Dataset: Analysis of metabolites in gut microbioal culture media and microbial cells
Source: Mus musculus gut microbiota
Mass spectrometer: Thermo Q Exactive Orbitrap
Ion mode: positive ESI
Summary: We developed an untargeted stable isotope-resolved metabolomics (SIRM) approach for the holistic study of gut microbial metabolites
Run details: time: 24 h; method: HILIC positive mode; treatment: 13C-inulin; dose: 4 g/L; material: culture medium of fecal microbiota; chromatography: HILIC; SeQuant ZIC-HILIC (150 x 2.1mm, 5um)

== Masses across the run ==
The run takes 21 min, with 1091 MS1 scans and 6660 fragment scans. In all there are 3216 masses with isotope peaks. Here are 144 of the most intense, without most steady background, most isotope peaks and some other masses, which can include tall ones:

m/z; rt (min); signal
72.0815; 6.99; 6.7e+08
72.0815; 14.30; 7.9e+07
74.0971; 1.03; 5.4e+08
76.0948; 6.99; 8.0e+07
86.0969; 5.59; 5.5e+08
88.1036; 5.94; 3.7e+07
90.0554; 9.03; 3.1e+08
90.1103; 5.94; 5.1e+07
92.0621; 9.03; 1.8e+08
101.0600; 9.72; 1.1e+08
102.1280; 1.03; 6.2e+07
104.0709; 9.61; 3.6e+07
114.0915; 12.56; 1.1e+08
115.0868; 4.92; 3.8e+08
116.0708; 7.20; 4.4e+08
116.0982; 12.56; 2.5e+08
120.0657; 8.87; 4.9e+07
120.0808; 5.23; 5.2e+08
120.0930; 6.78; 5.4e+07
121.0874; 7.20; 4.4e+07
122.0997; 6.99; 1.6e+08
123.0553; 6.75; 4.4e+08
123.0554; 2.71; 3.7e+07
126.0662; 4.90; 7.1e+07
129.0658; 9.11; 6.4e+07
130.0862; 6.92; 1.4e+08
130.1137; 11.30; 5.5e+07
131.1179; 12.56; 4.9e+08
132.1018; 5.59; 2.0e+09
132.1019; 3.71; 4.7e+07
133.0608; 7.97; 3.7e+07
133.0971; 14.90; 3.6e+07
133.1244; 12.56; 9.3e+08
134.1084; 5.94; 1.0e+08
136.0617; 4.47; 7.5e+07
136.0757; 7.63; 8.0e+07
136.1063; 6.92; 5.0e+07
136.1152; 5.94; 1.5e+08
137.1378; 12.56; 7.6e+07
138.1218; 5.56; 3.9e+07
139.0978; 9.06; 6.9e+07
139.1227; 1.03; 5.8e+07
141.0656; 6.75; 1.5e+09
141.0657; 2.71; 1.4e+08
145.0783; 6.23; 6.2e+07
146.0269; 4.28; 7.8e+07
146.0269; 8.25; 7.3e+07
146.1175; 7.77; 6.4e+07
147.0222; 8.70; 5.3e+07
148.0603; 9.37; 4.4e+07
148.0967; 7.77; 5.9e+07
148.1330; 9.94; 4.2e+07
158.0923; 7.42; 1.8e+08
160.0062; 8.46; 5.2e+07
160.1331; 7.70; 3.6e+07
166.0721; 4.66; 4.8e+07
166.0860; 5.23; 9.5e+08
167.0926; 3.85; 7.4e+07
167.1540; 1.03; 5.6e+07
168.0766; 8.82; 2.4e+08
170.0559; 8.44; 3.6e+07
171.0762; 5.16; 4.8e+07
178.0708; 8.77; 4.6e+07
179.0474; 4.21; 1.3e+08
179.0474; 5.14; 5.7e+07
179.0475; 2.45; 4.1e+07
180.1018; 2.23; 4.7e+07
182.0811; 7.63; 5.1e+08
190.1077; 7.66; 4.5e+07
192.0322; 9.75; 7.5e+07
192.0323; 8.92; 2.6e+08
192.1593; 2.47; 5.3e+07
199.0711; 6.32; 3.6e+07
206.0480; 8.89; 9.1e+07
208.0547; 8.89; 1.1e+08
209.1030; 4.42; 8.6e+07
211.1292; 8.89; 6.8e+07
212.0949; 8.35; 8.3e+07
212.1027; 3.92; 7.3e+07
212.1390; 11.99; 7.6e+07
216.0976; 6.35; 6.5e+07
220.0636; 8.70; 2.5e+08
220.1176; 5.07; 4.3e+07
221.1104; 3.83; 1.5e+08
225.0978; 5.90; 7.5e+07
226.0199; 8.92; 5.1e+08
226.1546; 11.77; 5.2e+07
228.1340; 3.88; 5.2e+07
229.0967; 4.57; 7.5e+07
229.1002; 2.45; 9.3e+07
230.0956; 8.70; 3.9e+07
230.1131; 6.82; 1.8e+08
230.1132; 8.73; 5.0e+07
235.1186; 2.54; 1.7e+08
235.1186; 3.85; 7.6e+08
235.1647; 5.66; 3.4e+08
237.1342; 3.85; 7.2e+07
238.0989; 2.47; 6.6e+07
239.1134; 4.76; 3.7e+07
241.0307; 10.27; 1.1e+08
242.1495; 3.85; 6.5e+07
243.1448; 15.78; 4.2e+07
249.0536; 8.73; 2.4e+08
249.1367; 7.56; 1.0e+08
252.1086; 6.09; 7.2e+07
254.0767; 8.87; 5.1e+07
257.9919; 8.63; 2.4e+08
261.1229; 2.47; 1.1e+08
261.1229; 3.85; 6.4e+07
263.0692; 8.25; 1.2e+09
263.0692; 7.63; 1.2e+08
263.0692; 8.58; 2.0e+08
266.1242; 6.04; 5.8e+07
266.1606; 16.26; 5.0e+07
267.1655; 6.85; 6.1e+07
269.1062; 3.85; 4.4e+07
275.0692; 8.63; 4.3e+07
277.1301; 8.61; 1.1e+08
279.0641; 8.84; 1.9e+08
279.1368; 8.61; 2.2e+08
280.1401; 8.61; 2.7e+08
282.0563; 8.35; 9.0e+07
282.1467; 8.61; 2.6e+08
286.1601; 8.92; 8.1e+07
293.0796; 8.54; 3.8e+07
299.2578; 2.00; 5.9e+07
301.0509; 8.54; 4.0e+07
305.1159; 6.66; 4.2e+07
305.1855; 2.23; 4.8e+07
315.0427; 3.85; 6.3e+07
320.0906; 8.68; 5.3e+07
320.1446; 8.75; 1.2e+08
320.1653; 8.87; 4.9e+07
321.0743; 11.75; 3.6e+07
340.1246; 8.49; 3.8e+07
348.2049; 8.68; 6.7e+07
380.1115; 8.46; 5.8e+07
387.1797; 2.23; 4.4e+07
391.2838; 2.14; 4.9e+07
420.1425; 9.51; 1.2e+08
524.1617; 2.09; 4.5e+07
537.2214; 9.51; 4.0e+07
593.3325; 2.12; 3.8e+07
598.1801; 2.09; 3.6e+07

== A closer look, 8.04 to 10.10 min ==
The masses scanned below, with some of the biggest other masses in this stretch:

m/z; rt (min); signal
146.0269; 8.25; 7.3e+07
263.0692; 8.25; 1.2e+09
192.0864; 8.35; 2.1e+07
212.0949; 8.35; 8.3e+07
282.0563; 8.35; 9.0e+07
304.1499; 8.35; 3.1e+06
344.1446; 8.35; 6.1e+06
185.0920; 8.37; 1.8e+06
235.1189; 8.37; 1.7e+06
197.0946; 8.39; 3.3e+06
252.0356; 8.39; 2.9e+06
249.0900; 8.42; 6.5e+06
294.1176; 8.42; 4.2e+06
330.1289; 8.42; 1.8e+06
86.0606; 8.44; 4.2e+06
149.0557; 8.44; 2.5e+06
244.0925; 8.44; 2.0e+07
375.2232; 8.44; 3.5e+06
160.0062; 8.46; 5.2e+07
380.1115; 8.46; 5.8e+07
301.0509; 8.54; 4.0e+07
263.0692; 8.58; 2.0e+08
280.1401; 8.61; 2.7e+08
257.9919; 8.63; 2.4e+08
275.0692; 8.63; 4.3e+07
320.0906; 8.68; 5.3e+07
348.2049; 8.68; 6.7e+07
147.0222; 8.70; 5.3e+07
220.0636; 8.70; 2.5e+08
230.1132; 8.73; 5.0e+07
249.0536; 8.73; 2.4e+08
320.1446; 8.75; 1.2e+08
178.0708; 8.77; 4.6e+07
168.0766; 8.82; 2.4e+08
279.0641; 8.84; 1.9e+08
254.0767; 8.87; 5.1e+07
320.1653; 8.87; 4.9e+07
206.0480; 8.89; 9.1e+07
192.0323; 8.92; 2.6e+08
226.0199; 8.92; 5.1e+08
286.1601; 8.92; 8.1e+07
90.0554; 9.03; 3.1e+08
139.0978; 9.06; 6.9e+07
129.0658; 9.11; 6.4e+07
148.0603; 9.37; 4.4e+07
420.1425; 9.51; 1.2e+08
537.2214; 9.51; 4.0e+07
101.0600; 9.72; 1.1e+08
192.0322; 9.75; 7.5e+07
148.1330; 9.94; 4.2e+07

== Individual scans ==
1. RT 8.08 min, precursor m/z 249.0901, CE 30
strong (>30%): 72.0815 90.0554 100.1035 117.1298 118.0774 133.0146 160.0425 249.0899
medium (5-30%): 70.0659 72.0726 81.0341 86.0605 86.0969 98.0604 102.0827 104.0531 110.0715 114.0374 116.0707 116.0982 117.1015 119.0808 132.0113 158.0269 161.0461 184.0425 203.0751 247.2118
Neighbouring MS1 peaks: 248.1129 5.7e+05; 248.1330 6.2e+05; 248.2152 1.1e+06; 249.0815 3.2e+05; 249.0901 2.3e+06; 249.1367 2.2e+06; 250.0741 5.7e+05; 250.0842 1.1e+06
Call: Small ions: 116.0707 C5H10NO2+, 110.0715 C5H8N3+, 98.0604 C5H8NO+, 90.0554 C3H8NO2+, 86.0969 C5H12N+, 86.0605 C4H8NO+, 81.0341 C5H5O+, 72.0815 C4H10N+, 70.0659 C4H8N+. The spectrum may be mixed.

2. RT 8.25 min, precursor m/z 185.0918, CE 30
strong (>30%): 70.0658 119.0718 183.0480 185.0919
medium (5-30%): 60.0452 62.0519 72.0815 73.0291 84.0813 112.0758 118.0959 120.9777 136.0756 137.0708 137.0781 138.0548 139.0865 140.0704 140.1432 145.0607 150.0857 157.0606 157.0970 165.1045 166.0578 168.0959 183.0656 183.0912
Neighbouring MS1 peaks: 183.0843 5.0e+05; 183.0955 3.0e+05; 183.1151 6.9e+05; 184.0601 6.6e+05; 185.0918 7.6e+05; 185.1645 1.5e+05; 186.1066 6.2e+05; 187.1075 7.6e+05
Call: C8H13N2O3+; most likely C8H12N2O3 as [M+H]+. No structure assigned.
Candidates for C8H12N2O3 [M+H]+, with the chance of each:
  7-(hydroxymethyl)-5,8-diazaspiro[3.5]nonane-6,9-dione, O=C1NC2(CCC2)C(=O)NC1CO 0.10
  O=C1NC(CO)C(=O)N2CCCC12 0.08
  none of these 0.82
Annotated peaks:
  60.0452 C2H6NO+ loss of C6H7NO2
  70.0658 C4H8N+ loss of C4H5NO3
  72.0815 C4H10N+ loss of C4H3NO3
  73.0291 C3H5O2+ loss of C5H8N2O
  84.0813 C5H10N+ loss of C3H3NO3
  112.0758 C6H10NO+ loss of C2H3NO2
  137.0708 C7H9N2O+ loss of CH4O2
  138.0548 C7H8NO2+ loss of CH5NO
  139.0865 C7H11N2O+ loss of CH2O2
  140.0704 C7H10NO2+ loss of CH3NO
  145.0607 C5H9N2O3+ loss of C3H4
  157.0606 C6H9N2O3+ loss of C2H4
  157.0970 C7H13N2O2+ loss of CO
  185.0919 C8H13N2O3+ precursor

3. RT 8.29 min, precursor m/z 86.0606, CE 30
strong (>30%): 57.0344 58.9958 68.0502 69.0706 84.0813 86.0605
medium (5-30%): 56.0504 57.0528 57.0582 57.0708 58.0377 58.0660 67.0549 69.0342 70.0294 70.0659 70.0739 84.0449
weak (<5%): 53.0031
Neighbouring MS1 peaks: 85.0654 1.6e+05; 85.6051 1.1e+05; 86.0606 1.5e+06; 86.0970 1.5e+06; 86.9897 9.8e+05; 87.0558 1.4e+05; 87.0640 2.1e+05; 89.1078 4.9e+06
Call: Precursor loses H2O to 68.0502. Small ions: 84.0449 C4H6NO+, 70.0659 C4H8N+, 70.0294 C3H4NO+, 69.0342 C4H5O+, 68.0502 C4H6N+. Commonly read as 84.0449 (glutamate or glutamine fragment), though other structures fit. The spectrum may be mixed.

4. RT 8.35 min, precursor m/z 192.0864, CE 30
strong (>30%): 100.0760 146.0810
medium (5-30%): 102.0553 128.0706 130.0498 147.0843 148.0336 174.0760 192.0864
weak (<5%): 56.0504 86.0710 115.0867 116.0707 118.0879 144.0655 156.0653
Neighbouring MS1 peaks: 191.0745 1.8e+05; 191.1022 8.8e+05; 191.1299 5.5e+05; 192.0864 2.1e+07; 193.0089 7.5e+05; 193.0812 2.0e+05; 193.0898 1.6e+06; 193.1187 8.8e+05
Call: C7H14NO5+; most likely C7H13NO5 as [M+H]+. No structure assigned. Class: Carboxylic acids and derivatives.
Candidates for C7H13NO5 [M+H]+, with the chance of each:
  CC(NC(C(=O)O)C(C)O)C(=O)O 0.20
  none of these 0.80
Annotated peaks:
  56.0504 C3H6N+ loss of C4H8O5
  100.0760 C5H10NO+ loss of C2H4O4
  102.0553 C4H8NO2+ loss of C3H6O3
  116.0707 C5H10NO2+ loss of C2H4O3
  128.0706 C6H10NO2+ loss of CH2O2 + H2O
  130.0498 C5H8NO3+ loss of C2H6O2
  144.0655 C6H10NO3+ loss of CH4O2
  146.0810 C6H12NO3+ loss of CH2O2
  156.0653 C7H10NO3+ loss of 2 H2O
  174.0760 C7H12NO4+ loss of H2O
  192.0864 C7H14NO5+ precursor

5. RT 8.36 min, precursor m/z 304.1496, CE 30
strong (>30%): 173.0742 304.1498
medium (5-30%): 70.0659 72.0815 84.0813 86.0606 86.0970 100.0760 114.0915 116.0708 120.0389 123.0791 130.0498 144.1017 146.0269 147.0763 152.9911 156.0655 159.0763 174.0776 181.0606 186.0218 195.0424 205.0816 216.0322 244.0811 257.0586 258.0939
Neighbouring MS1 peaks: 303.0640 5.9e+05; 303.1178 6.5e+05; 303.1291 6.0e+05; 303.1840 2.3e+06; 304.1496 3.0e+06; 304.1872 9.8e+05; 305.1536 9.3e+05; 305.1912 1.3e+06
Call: Tentative composition C12H22N3O6+. The call may need more than this one scan.

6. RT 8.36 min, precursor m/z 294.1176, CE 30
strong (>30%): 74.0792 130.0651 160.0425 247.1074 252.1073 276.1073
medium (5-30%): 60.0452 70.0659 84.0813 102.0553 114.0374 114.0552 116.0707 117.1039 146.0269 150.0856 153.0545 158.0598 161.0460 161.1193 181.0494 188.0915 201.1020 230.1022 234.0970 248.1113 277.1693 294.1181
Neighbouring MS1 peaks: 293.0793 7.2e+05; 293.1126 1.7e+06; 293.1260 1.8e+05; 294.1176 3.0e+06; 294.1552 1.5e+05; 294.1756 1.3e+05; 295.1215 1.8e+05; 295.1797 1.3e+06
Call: Precursor loses H2O to 276.1073, C2H2O to 252.1073, C2H4O2 to 234.0970. Small ions: 153.0545 C8H9O3+, 130.0651 C9H8N+, 116.0707 C5H10NO2+, 114.0552 C5H8NO2+, 102.0553 C4H8NO2+, 84.0813 C5H10N+, 70.0659 C4H8N+. Commonly read as 130.0651 (indole methylene), though other structures fit.

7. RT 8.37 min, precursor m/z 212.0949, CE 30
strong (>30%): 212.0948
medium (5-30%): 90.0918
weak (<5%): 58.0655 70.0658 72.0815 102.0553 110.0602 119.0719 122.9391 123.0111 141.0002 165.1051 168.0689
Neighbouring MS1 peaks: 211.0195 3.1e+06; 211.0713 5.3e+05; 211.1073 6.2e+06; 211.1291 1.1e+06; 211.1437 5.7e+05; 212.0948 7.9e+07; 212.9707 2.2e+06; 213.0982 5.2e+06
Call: The ion is C7H18NO4S+. Class: Organic sulfonic acids and derivatives.
Annotated peaks:
  58.0655 C3H8N+ loss of C4H10O4S
  70.0658 C4H8N+
  72.0815 C4H10N+ loss of C3H8O4S
  90.0918 C4H12NO+ loss of C3H6O3S
  102.0553 C4H8NO2+
  110.0602 C6H8NO+
  123.0111 C3H7O3S+ loss of C4H11NO
  168.0689 C5H14NO3S+ loss of C2H4O
  212.0948 C7H18NO4S+ precursor

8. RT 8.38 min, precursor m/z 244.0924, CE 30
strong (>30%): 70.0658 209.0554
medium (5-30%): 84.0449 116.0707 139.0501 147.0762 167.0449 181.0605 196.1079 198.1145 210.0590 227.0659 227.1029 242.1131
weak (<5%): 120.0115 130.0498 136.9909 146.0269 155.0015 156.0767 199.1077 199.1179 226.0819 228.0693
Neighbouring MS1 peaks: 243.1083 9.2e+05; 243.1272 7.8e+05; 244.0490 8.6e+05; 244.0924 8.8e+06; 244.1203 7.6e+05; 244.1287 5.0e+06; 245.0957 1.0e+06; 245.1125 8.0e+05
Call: The ion is C9H14N3O5+.
Annotated peaks:
  70.0658 C4H8N+ loss of C5H6N2O5
  84.0449 C4H6NO+ loss of C5H8N2O4
  116.0707 C5H10NO2+ loss of C4H4N2O3
  130.0498 C5H8NO3+ loss of C4H6N2O2
  139.0501 C6H7N2O2+ loss of C3H7NO3
  147.0762 C5H11N2O3+ loss of C4H3NO2
  167.0449 C7H7N2O3+ loss of C2H7NO2
  181.0605 C8H9N2O3+ loss of CH5NO2
  209.0554 C9H9N2O4+ loss of H2O + NH3
  226.0819 C9H12N3O4+ loss of H2O
  227.0659 C9H11N2O5+ loss of NH3

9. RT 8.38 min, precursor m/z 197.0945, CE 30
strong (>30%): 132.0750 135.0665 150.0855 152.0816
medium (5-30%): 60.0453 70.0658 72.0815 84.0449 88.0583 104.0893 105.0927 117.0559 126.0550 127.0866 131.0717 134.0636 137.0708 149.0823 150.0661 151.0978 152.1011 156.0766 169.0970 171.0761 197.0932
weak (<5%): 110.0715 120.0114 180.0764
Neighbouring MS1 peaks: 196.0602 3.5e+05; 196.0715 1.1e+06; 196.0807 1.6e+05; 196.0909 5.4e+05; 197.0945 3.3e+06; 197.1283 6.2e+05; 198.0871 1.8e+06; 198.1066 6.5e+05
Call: Small ions: 84.0449 C4H6NO+, 72.0815 C4H10N+, 70.0658 C4H8N+.

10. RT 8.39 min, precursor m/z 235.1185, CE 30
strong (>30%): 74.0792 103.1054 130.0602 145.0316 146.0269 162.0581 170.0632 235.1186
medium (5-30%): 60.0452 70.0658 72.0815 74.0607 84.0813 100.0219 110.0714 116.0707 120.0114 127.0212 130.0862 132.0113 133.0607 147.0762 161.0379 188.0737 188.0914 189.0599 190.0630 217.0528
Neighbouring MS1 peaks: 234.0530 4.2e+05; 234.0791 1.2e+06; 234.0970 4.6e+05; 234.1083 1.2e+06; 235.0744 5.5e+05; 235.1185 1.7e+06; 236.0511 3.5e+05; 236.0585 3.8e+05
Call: Small ions: 116.0707 C5H10NO2+, 110.0714 C5H8N3+, 84.0813 C5H10N+, 74.0607 C3H8NO+, 72.0815 C4H10N+, 70.0658 C4H8N+. Commonly read as 70.0658 (proline immonium), though other structures fit.

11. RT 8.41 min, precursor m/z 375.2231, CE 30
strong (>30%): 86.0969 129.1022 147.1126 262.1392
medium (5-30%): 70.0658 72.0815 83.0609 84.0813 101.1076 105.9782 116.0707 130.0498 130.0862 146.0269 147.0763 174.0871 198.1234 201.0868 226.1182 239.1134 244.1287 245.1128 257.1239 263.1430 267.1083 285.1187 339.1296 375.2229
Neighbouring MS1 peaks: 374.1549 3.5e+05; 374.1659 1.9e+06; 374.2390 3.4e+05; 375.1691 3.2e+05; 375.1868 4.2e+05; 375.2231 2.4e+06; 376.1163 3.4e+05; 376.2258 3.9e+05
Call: [M+H]+ of C16H30N4O6; a weak lead is aspartylisoleucyllysine, CCC(C)C(NC(=O)C(N)CC(=O)O)C(=O)NC(CCCCN)C(=O)O or something close to it. Class: Polypeptides.
Annotated peaks:
  70.0658 C4H8N+
  72.0815 C4H10N+
  83.0609 C4H7N2+
  84.0813 C5H10N+
  86.0969 C5H12N+
  101.1076 C5H13N2+
  105.9782 CNO5+
  116.0707 C5H10NO2+
  129.1022 C6H13N2O+
  130.0498 C5H8NO3+
  130.0862 C6H12NO2+
  147.0763 C5H11N2O3+
  147.1126 C6H15N2O2+
  174.0871 C6H12N3O3+
  198.1234 C9H16N3O2+ loss of C7H15NO4
  201.0868 C8H13N2O4+ loss of C8H18N2O2
  226.1182 C10H16N3O3+ loss of C6H15NO3
  244.1287 C10H18N3O4+ loss of C6H13NO2
  245.1128 C10H17N2O5+ loss of C6H14N2O
  257.1239 C10H17N4O4+ loss of C6H14O2
  262.1392 C10H20N3O5+ loss of C6H11NO
  375.2229 C16H31N4O6+ precursor

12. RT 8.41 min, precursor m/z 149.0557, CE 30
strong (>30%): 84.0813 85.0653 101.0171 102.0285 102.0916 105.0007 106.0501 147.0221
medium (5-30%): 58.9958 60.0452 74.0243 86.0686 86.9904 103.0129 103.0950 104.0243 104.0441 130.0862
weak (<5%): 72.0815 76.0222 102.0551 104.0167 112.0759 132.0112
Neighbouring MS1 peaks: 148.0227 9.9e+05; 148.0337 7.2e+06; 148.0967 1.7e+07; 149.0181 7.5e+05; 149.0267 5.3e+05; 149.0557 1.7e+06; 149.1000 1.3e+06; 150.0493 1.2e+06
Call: Precursor loses HNCO to 106.0501. Small ions: 106.0501 C3H8NO3+, 74.0243 C2H4NO2+. The spectrum may be mixed.

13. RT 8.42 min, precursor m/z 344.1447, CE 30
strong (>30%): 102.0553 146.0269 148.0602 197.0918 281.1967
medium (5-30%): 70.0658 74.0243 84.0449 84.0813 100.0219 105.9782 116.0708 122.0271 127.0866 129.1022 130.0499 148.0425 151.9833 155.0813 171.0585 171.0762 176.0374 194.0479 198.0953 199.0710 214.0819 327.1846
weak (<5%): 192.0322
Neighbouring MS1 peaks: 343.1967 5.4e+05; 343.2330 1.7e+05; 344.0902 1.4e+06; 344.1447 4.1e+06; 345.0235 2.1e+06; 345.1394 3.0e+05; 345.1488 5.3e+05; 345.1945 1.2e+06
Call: C14H22N3O7+; most likely C14H21N3O7 as [M+H]+. No structure assigned. This scan alone may not settle the call.
Annotated peaks:
  70.0658 C4H8N+
  74.0243 C2H4NO2+
  84.0449 C4H6NO+
  84.0813 C5H10N+
  102.0553 C4H8NO2+
  105.9782 CNO5+
  116.0708 C5H10NO2+
  127.0866 C6H11N2O+
  129.1022 C6H13N2O+
  130.0499 C5H8NO3+
  148.0602 C5H10NO4+ loss of C9H12N2O3
  151.9833 C2H2NO7+ loss of C12H20N2
  155.0813 C7H11N2O2+ loss of C7H11NO5
  171.0762 C7H11N2O3+ loss of C7H11NO4
  197.0918 C9H13N2O3+ loss of C5H9NO4
  199.0710 C8H11N2O4+ loss of C6H11NO3
  214.0819 C8H12N3O4+ loss of C6H10O3

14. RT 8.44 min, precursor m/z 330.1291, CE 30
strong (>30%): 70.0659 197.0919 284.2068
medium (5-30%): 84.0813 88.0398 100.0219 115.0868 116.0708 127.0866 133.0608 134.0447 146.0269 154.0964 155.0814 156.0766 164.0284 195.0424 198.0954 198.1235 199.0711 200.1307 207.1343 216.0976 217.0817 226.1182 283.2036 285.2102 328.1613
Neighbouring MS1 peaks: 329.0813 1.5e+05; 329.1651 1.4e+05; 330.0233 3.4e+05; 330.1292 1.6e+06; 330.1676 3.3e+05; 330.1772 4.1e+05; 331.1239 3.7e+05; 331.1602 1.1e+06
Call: Tentative composition C13H20N3O7+. Another ion of the same compound would help confirm this.
Annotated peaks:
  70.0659 C4H8N+
  84.0813 C5H10N+
  88.0398 C3H6NO2+
  115.0868 C5H11N2O+
  116.0708 C5H10NO2+
  127.0866 C6H11N2O+
  133.0608 C4H9N2O3+ loss of C9H11NO4
  134.0447 C4H8NO4+ loss of C9H12N2O3
  155.0814 C7H11N2O2+ loss of C6H9NO5
  156.0766 C6H10N3O2+ loss of C7H10O5
  197.0919 C9H13N2O3+ loss of C4H7NO4
  198.1235 C9H16N3O2+ loss of C4H4O5
  199.0711 C8H11N2O4+ loss of C5H9NO3
  216.0976 C8H14N3O4+ loss of C5H6O3
  217.0817 C8H13N2O5+ loss of C5H7NO2
  226.1182 C10H16N3O3+ loss of C3H4O4

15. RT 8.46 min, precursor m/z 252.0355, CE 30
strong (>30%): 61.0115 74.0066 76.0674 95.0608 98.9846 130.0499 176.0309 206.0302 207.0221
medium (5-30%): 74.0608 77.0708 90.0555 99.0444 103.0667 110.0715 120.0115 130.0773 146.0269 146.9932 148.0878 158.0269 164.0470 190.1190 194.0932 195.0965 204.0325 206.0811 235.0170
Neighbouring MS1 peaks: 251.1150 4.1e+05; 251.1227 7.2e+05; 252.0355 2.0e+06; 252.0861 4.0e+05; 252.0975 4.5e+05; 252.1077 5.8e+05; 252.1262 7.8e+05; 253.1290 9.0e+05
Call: C8H14NO4S2+; most likely C8H13NO4S2 as [M+H]+. No structure assigned. The spectrum may be mixed.

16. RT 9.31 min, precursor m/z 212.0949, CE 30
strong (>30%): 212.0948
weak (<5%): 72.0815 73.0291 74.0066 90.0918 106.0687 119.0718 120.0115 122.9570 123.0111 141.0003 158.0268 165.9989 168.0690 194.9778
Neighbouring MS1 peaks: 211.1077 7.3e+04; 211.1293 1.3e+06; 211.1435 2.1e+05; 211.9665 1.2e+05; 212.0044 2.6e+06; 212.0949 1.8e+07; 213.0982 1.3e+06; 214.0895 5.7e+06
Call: The ion is C7H18NO4S+.

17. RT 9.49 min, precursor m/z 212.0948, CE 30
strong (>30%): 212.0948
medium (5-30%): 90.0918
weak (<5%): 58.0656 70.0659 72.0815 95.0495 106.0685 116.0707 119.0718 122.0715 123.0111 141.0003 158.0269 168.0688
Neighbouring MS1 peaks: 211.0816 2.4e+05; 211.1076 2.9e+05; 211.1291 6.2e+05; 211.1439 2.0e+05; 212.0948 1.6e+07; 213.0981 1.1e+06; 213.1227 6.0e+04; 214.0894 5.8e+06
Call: Tentative composition C7H18NO4S+.
Candidates for C7H17NO4S [M+H]+, with the chance of each:
  C[N+](C)(CCO)CCCS(=O)(=O)[O-] 0.28
  CCN(CCO)CCCS(=O)(=O)O (in silico) 0.03
  none of these 0.69
Annotated peaks:
  58.0656 C3H8N+ loss of C4H10O4S
  70.0659 C4H8N+
  72.0815 C4H10N+ loss of C3H8O4S
  90.0918 C4H12NO+ loss of C3H6O3S
  95.0495 C6H7O+
  106.0685 C4H12NS+ loss of C3H6O4
  116.0707 C5H10NO2+
  123.0111 C3H7O3S+ loss of C4H11NO
  168.0688 C5H14NO3S+ loss of C2H4O
  212.0948 C7H18NO4S+ precursor

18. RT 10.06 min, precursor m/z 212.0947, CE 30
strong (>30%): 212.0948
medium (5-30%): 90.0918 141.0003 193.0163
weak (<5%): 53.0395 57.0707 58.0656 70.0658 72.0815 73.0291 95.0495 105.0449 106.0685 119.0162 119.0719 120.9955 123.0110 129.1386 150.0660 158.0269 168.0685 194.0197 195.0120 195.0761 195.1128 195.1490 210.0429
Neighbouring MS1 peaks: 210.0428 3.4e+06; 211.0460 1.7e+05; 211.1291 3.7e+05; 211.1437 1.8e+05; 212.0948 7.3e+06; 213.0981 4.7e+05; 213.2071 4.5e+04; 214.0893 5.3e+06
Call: Tentative composition C7H18NO4S+. This scan alone may not settle the call.

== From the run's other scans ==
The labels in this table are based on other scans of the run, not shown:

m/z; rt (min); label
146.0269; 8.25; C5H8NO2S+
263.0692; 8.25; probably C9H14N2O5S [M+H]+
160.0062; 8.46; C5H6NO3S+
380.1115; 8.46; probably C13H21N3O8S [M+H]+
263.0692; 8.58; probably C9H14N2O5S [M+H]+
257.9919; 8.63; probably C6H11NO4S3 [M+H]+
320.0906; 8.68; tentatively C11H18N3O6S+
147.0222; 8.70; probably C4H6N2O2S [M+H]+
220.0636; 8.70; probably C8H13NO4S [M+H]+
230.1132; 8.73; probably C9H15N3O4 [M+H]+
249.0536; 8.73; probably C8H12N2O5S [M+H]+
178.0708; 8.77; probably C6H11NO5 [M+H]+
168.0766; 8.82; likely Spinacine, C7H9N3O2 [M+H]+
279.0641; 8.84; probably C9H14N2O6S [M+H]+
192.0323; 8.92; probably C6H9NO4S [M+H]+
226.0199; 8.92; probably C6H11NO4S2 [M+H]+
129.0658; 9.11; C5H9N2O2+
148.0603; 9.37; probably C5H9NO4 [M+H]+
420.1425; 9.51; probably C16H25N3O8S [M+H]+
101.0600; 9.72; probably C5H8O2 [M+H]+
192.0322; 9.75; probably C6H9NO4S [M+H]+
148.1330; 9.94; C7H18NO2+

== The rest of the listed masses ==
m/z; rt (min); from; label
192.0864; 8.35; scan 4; probably C7H13NO5 [M+H]+
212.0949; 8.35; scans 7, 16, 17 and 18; C7H18NO4S+
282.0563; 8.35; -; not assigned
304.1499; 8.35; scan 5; tentatively C12H22N3O6+
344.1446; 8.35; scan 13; probably C14H21N3O7 [M+H]+
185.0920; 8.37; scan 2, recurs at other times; probably C8H12N2O3 [M+H]+ (perhaps background, or a peak's tail)
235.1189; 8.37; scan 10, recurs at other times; not assigned (perhaps background, or a peak's tail)
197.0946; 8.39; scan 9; not assigned
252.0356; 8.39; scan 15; probably C8H13NO4S2 [M+H]+ (the spectrum may be mixed)
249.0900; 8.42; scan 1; not assigned
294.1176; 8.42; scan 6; not assigned
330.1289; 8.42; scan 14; tentatively C13H20N3O7+
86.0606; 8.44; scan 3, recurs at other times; not assigned (perhaps background, or a peak's tail)
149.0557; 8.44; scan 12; not assigned
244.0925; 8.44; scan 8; C9H14N3O5+
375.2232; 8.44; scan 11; tentatively aspartylisoleucyllysine or an isomer, C16H30N4O6 [M+H]+
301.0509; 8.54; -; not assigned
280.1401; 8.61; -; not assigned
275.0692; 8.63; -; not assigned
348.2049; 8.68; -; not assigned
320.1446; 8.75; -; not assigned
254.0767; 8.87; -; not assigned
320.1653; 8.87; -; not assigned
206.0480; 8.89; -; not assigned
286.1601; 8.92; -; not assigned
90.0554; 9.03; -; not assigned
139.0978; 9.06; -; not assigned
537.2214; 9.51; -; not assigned